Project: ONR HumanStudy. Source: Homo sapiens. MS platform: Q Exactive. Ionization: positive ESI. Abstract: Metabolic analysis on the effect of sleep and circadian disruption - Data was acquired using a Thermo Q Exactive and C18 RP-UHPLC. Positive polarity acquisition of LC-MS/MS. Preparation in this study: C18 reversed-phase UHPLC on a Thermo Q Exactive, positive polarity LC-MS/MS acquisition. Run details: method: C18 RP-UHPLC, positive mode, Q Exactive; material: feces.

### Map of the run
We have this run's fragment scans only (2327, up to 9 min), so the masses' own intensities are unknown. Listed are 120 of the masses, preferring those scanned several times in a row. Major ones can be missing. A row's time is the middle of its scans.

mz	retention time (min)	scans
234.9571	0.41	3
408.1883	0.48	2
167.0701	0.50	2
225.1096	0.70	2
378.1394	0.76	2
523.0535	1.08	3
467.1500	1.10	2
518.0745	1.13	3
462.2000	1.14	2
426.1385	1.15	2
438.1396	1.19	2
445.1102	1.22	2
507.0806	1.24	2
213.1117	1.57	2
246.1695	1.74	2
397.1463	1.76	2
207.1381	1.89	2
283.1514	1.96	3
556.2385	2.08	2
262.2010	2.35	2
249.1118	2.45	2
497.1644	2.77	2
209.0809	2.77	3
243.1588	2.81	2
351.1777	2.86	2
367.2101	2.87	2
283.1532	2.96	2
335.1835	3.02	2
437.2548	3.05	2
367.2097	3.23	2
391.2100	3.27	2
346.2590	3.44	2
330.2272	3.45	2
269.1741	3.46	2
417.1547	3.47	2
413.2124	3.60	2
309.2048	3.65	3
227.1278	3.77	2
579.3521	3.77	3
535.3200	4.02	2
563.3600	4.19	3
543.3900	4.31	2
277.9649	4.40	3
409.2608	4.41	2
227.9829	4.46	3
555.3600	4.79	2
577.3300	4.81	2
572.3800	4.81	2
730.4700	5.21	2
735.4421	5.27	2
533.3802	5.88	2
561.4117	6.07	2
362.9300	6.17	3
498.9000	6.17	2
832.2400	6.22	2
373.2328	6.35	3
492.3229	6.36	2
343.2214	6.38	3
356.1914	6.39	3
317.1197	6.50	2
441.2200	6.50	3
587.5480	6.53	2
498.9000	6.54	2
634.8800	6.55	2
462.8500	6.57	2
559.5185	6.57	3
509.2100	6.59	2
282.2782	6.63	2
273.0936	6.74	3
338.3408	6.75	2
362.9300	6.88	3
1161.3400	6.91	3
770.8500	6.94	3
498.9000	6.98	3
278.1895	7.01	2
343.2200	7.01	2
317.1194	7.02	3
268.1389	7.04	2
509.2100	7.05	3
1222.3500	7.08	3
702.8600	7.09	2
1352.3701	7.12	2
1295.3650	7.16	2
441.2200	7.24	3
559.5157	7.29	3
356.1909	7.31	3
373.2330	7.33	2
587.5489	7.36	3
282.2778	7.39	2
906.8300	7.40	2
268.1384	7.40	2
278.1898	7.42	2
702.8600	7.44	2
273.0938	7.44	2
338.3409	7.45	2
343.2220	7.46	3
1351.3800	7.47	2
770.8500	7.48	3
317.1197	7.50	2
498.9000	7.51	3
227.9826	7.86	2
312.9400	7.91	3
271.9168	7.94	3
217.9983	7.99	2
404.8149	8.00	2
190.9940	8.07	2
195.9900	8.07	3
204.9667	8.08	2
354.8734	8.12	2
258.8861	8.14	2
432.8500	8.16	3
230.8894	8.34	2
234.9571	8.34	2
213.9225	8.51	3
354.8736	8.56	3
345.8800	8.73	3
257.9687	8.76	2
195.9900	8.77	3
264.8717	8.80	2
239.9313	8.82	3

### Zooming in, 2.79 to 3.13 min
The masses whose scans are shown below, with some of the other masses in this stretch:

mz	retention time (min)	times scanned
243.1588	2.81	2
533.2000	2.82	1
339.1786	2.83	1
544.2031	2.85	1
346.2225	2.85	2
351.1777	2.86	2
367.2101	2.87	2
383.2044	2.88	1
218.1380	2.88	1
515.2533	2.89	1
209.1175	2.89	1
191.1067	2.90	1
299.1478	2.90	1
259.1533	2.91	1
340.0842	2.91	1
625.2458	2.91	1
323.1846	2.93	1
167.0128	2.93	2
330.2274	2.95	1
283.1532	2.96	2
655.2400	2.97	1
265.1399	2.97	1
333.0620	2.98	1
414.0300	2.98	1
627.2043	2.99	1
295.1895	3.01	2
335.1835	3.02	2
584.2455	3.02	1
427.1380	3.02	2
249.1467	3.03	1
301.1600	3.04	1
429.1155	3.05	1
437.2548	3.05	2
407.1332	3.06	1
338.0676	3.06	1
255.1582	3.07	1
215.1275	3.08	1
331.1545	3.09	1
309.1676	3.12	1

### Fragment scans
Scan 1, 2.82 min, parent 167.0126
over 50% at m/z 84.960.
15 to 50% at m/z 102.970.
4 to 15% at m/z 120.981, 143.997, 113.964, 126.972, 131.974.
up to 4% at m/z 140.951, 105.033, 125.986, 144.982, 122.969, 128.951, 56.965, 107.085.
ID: Likely inorganic or metal-containing ion.

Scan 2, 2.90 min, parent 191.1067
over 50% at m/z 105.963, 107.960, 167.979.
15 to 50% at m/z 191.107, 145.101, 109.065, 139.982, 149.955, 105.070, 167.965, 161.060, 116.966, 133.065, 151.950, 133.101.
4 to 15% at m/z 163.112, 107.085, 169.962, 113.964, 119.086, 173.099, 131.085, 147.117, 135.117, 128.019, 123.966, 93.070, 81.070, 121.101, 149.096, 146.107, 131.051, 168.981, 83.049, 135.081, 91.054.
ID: Ion formula probably C12H15O2+. Some main peaks are unassigned, so the spectrum may be mixed.

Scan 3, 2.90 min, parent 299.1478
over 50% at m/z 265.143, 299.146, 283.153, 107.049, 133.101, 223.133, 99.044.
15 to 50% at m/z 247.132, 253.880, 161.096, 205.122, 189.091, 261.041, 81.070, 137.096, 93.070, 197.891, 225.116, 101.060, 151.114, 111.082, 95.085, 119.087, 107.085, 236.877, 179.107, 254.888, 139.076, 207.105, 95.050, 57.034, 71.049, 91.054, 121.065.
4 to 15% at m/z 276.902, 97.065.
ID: Ion formula probably C13H24NaO6+. This spectrum alone may not be enough to confirm it.
Peak assignments: 57.034 = C3H5O+ | 71.049 = C4H7O+ | 81.070 = C6H9+ | 91.054 = C7H7+ | 93.070 = C7H9+ | 95.050 = C6H7O+ | 95.085 = C7H11+ | 97.065 = C6H9O+ | 99.044 = C5H7O2+ | 101.060 = C5H9O2+ | 107.049 = C7H7O+ | 107.085 = C8H11+ | 111.082 = C7H11O+ | 119.087 = C9H11+ | 121.065 = C8H9O+ | 133.101 = C10H13+ | 137.096 = C9H13O+ | 139.076 = C8H11O2+ | 161.096 = C11H13O+ | 179.107 = C11H15O2+ | 189.091 = C12H13O2+ | 205.122 = C13H17O2+ | 223.133 = C13H19O3+ | 299.146 = C13H24NaO6+ precursor

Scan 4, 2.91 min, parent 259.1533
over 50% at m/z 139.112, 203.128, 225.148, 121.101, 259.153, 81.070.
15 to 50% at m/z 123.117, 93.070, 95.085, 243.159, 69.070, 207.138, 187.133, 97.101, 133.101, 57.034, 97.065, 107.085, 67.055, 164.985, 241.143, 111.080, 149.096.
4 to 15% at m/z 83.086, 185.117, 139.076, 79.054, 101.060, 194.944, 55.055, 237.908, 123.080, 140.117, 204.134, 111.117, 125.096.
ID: Ion C13H23O5+, likely [M+H]+ of C13H22O5; structure open. A better scan would help confirm this.
Peak assignments: 55.055 = C4H7+ | 57.034 = C3H5O+ | 67.055 = C5H7+ | 69.070 = C5H9+ | 79.054 = C6H7+ | 81.070 = C6H9+ | 83.086 = C6H11+ | 93.070 = C7H9+ | 95.085 = C7H11+ | 97.065 = C6H9O+ | 97.101 = C7H13+ | 101.060 = C5H9O2+ | 107.085 = C8H11+ | 111.080 = C7H11O+ | 111.117 = C8H15+ | 121.101 = C9H13+ | 123.117 = C9H15+ | 133.101 = C10H13+ | 139.076 = C8H11O2+ | 139.112 = C9H15O+ | 149.096 = C10H13O+ | 185.117 = C10H17O3+ (loss of C3H6O2) | 187.133 = C10H19O3+ (loss of C3H4O2) | 203.128 = C10H19O4+ (loss of C3H4O) | 241.143 = C13H21O4+ (loss of H2O) | 259.153 = C13H23O5+ precursor

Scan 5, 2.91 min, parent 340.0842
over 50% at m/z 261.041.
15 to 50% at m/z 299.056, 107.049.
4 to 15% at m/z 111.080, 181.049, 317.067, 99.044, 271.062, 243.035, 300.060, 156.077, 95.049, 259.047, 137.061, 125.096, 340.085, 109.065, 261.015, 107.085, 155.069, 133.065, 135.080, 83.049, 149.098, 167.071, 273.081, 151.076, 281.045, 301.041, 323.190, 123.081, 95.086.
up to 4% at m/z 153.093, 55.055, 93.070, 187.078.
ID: Ranked ion formulas (unconfirmed): C15H18NO6S+, score 0.44.

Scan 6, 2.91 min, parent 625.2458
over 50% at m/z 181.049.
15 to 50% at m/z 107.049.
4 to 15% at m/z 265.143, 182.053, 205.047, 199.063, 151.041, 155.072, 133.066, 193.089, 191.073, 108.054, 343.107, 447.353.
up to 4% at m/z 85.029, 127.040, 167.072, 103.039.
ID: Tentatively COc1cc(C(=O)OCC2OC(OC3CC4(C)COC(C)(C3)C4(O)C=CC(C)=CC(=O)O)C(O)C(O)C2O)cc(OC)c1O or a related isomer (C30H40O14, [M+H]+).
Peak assignments: 107.049 = C7H7O+ | 181.049 = C9H9O4+ | 265.143 = C15H21O4+

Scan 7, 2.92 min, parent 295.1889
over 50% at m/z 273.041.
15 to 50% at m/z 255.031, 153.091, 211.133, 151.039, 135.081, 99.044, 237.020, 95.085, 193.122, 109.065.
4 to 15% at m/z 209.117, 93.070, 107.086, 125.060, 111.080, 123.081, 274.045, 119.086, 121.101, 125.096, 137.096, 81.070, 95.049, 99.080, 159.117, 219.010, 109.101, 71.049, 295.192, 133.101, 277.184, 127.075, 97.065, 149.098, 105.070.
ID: Ion formula probably C17H27O4+.
Structure candidates for C17H26O4 [M+H]+, most likely first: Phytuberin, CC(=O)OC(C)(C)C1CCC2(C)COC3(C)C=COC23C1 0.38 | CC(=O)OC(C)(C)C1CCC2(C)OCC3(C)C=COC32C1 0.05 | something else 0.57
Peak assignments: 71.049 = C4H7O+ | 81.070 = C6H9+ | 93.070 = C7H9+ | 95.049 = C6H7O+ | 95.085 = C7H11+ | 97.065 = C6H9O+ | 99.044 = C5H7O2+ | 99.080 = C6H11O+ | 105.070 = C8H9+ | 107.086 = C8H11+ | 109.065 = C7H9O+ | 109.101 = C8H13+ | 111.080 = C7H11O+ | 119.086 = C9H11+ | 121.101 = C9H13+ | 125.060 = C7H9O2+ | 127.075 = C7H11O2+ | 133.101 = C10H13+ | 135.081 = C9H11O+ | 137.096 = C9H13O+ | 151.039 = C8H7O3+ | 153.091 = C9H13O2+ | 159.117 = C12H15+ | 193.122 = C12H17O2+ | 209.117 = C12H17O3+ (loss of C5H10O) | 211.133 = C12H19O3+ (loss of C5H8O) | 295.192 = C17H27O4+ precursor

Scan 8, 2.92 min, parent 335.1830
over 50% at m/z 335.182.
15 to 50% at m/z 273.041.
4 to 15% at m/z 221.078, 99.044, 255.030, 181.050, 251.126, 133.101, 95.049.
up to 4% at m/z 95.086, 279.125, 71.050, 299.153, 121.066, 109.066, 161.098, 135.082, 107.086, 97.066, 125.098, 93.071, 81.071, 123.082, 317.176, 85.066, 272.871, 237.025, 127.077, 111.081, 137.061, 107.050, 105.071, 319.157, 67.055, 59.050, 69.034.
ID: Ion C17H28NaO5+, likely [M+Na]+ of C17H28O5; structure open.
Peak assignments: 59.050 = C3H7O+ | 67.055 = C5H7+ | 69.034 = C4H5O+ | 71.050 = C4H7O+ | 81.071 = C6H9+ | 85.066 = C5H9O+ | 93.071 = C7H9+ | 95.049 = C6H7O+ | 95.086 = C7H11+ | 97.066 = C6H9O+ | 99.044 = C5H7O2+ | 105.071 = C8H9+ | 107.050 = C7H7O+ | 107.086 = C8H11+ | 109.066 = C7H9O+ | 111.081 = C7H11O+ | 121.066 = C8H9O+ | 127.077 = C7H11O2+ | 133.101 = C10H13+ | 137.061 = C8H9O2+ | 181.050 = C9H9O4+ | 221.078 = C10H14NaO4+ | 335.182 = C17H28NaO5+ precursor

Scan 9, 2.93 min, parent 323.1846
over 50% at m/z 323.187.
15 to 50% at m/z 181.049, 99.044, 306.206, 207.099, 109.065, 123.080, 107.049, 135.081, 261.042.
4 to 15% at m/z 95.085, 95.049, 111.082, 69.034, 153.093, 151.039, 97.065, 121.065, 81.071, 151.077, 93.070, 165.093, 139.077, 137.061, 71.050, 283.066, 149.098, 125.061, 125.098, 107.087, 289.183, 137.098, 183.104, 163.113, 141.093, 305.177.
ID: Small ions: 125.061 C7H9O2+, 111.082 C7H11O+, 107.087 C8H11+, 95.085 C7H11+, 81.071 C6H9+.

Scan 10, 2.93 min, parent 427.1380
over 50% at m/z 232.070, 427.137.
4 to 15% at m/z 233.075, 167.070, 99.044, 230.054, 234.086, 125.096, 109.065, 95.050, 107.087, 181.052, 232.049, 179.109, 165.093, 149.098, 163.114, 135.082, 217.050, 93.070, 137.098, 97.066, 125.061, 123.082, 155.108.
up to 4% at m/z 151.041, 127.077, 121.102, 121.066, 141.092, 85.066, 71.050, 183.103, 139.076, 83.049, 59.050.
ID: Ion C21H24NaO8+, likely [M+Na]+ of C21H24O8; structure open. A better scan would help confirm this.
Structure candidates for C21H24O8 [M+Na]+, most likely first: COC(=O)C=Cc1ccc(OC(CO)C(O)c2ccc(O)c(OC)c2)c(OC)c1 0.06 | armaosigenin, COc1cc(C(O)C(CO)Oc2c(OC)cc(C=CC=O)cc2OC)ccc1O 0.04 | something else 0.90
Peak assignments: 93.070 = C7H9+ | 95.050 = C6H7O+ | 97.066 = C6H9O+ | 99.044 = C5H7O2+ | 107.087 = C8H11+ | 109.065 = C7H9O+ | 125.061 = C7H9O2+ | 155.108 = C9H15O2+ | 167.070 = C9H11O3+ | 217.050 = C12H9O4+ | 427.137 = C21H24NaO8+ precursor

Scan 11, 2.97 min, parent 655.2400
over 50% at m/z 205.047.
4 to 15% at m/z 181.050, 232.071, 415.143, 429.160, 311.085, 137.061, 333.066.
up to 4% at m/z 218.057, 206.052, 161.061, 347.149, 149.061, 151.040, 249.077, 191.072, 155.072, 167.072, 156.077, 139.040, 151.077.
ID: Ion C32H40NaO13+, likely [M+Na]+ of C32H40O13; structure open.
Structure candidates for C32H40O13 [M+Na]+, most likely first: COc1cc(C(O)C(CO)Oc2c(OC)cc(C(O)C(CO)Oc3c(OC)cc(C=CCO)cc3OC)cc2OC)ccc1O (in silico) 0.08 | COc1cc(C(O)C(CO)Oc2c(OC)cc(C=CCO)cc2OC)ccc1OC(CO)C(O)c1cc(OC)c(O)c(OC)c1 (in silico) 0.03 | something else 0.89
Peak assignments: 181.050 = C9H9O4+ | 205.047 = C9H10NaO4+

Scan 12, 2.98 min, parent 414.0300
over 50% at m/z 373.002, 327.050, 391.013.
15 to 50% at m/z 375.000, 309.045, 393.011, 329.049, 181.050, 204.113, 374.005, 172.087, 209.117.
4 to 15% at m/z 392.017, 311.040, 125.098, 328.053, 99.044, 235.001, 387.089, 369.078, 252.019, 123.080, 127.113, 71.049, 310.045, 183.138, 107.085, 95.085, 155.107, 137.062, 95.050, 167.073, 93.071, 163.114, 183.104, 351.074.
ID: Small ions: 127.113 C8H15O+, 95.085 C7H11+, 93.071 C7H9+.

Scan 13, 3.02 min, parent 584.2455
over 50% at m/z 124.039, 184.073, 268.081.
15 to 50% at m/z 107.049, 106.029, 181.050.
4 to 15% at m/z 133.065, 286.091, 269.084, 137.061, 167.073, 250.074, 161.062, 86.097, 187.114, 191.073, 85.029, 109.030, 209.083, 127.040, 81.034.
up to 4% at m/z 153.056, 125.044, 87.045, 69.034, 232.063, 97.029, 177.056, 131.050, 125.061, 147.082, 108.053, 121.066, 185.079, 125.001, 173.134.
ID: Small ions: 86.097 C5H12N+, 85.029 C4H5O2+.

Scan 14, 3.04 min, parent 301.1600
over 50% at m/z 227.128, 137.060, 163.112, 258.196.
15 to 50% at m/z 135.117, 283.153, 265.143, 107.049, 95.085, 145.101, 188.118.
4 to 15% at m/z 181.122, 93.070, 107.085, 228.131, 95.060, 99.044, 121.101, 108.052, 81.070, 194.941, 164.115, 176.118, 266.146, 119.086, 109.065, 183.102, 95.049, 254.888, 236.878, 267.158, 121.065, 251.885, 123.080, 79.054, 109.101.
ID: Small ions: 145.101 C11H13+, 135.117 C10H15+, 121.101 C9H13+, 119.086 C9H11+, 109.101 C8H13+, 81.070 C6H9+, 79.054 C6H7+.

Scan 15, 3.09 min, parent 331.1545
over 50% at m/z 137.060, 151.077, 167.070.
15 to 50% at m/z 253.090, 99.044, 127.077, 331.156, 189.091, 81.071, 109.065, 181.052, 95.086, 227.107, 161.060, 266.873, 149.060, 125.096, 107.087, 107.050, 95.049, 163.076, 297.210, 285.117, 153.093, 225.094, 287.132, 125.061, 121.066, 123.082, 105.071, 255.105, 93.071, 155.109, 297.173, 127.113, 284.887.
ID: Ion C19H23O5+, likely [M+H]+ of C19H22O5; structure open.
Peak assignments: 81.071 = C6H9+ | 93.071 = C7H9+ | 95.049 = C6H7O+ | 95.086 = C7H11+ | 99.044 = C5H7O2+ | 105.071 = C8H9+ | 107.050 = C7H7O+ | 107.087 = C8H11+ | 109.065 = C7H9O+ | 121.066 = C8H9O+ | 127.113 = C8H15O+ | 137.060 = C8H9O2+ | 149.060 = C9H9O2+ | 161.060 = C10H9O2+ | 163.076 = C10H11O2+ | 167.070 = C9H11O3+ | 189.091 = C12H13O2+ | 227.107 = C15H15O2+ | 331.156 = C19H23O5+ precursor

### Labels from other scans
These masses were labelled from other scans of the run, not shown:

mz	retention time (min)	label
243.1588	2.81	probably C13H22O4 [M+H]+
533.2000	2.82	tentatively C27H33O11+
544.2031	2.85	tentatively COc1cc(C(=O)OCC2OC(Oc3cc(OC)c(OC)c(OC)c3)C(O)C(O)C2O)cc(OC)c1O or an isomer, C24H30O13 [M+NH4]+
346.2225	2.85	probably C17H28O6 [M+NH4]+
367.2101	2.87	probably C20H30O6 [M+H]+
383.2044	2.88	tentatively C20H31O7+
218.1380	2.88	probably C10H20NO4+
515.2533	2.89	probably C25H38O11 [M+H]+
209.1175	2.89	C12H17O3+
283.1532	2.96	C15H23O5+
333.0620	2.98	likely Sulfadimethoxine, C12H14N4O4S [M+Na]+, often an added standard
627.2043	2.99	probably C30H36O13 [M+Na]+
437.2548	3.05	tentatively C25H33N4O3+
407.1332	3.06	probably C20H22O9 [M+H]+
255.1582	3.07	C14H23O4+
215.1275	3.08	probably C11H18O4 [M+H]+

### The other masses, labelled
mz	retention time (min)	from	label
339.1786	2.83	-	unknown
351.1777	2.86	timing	probably [M+Na]+ of the molecule that gives 346.2225 (C17H28O6)
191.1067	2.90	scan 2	tentatively C12H15O2+ (the spectrum may be mixed)
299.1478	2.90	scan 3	tentatively C13H24NaO6+
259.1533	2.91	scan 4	probably C13H22O5 [M+H]+
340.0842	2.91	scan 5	unknown
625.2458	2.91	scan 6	tentatively COc1cc(C(=O)OCC2OC(OC3CC4(C)COC(C)(C3)C4(O)C=CC(C)=CC(=O)O)C(O)C(O)C2O)cc(OC)c1O or an isomer, C30H40O14 [M+H]+
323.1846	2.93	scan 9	unknown
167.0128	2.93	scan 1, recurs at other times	probably an inorganic or metal-containing ion (perhaps background, or a peak's tail)
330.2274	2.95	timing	probably [M+NH4]+ of the molecule that gives 335.1835 (C17H28O5)
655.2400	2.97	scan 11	probably C32H40O13 [M+Na]+
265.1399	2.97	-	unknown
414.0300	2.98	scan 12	unknown
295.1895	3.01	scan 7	tentatively C17H27O4+
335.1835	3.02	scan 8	probably C17H28O5 [M+Na]+
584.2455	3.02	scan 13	unknown
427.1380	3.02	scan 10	probably C21H24O8 [M+Na]+
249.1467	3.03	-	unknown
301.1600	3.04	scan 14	unknown
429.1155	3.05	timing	probably [M+Na]+ of the molecule that gives 407.1332 (C20H22O9)
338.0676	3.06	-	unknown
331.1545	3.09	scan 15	probably C19H22O5 [M+H]+
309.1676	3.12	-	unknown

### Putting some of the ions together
- At 2.85 min, 2 masses probably come from one molecule, C17H28O6: 346.2225 [M+NH4]+ and 351.1777 [M+Na]+.
- At 3.02 min, 2 masses probably come from one molecule, C17H28O5: 335.1835 [M+Na]+ and 330.2274 [M+NH4]+.
- At 3.06 min, 2 masses probably come from one molecule, C20H22O9: 407.1332 [M+H]+ and 429.1155 [M+Na]+.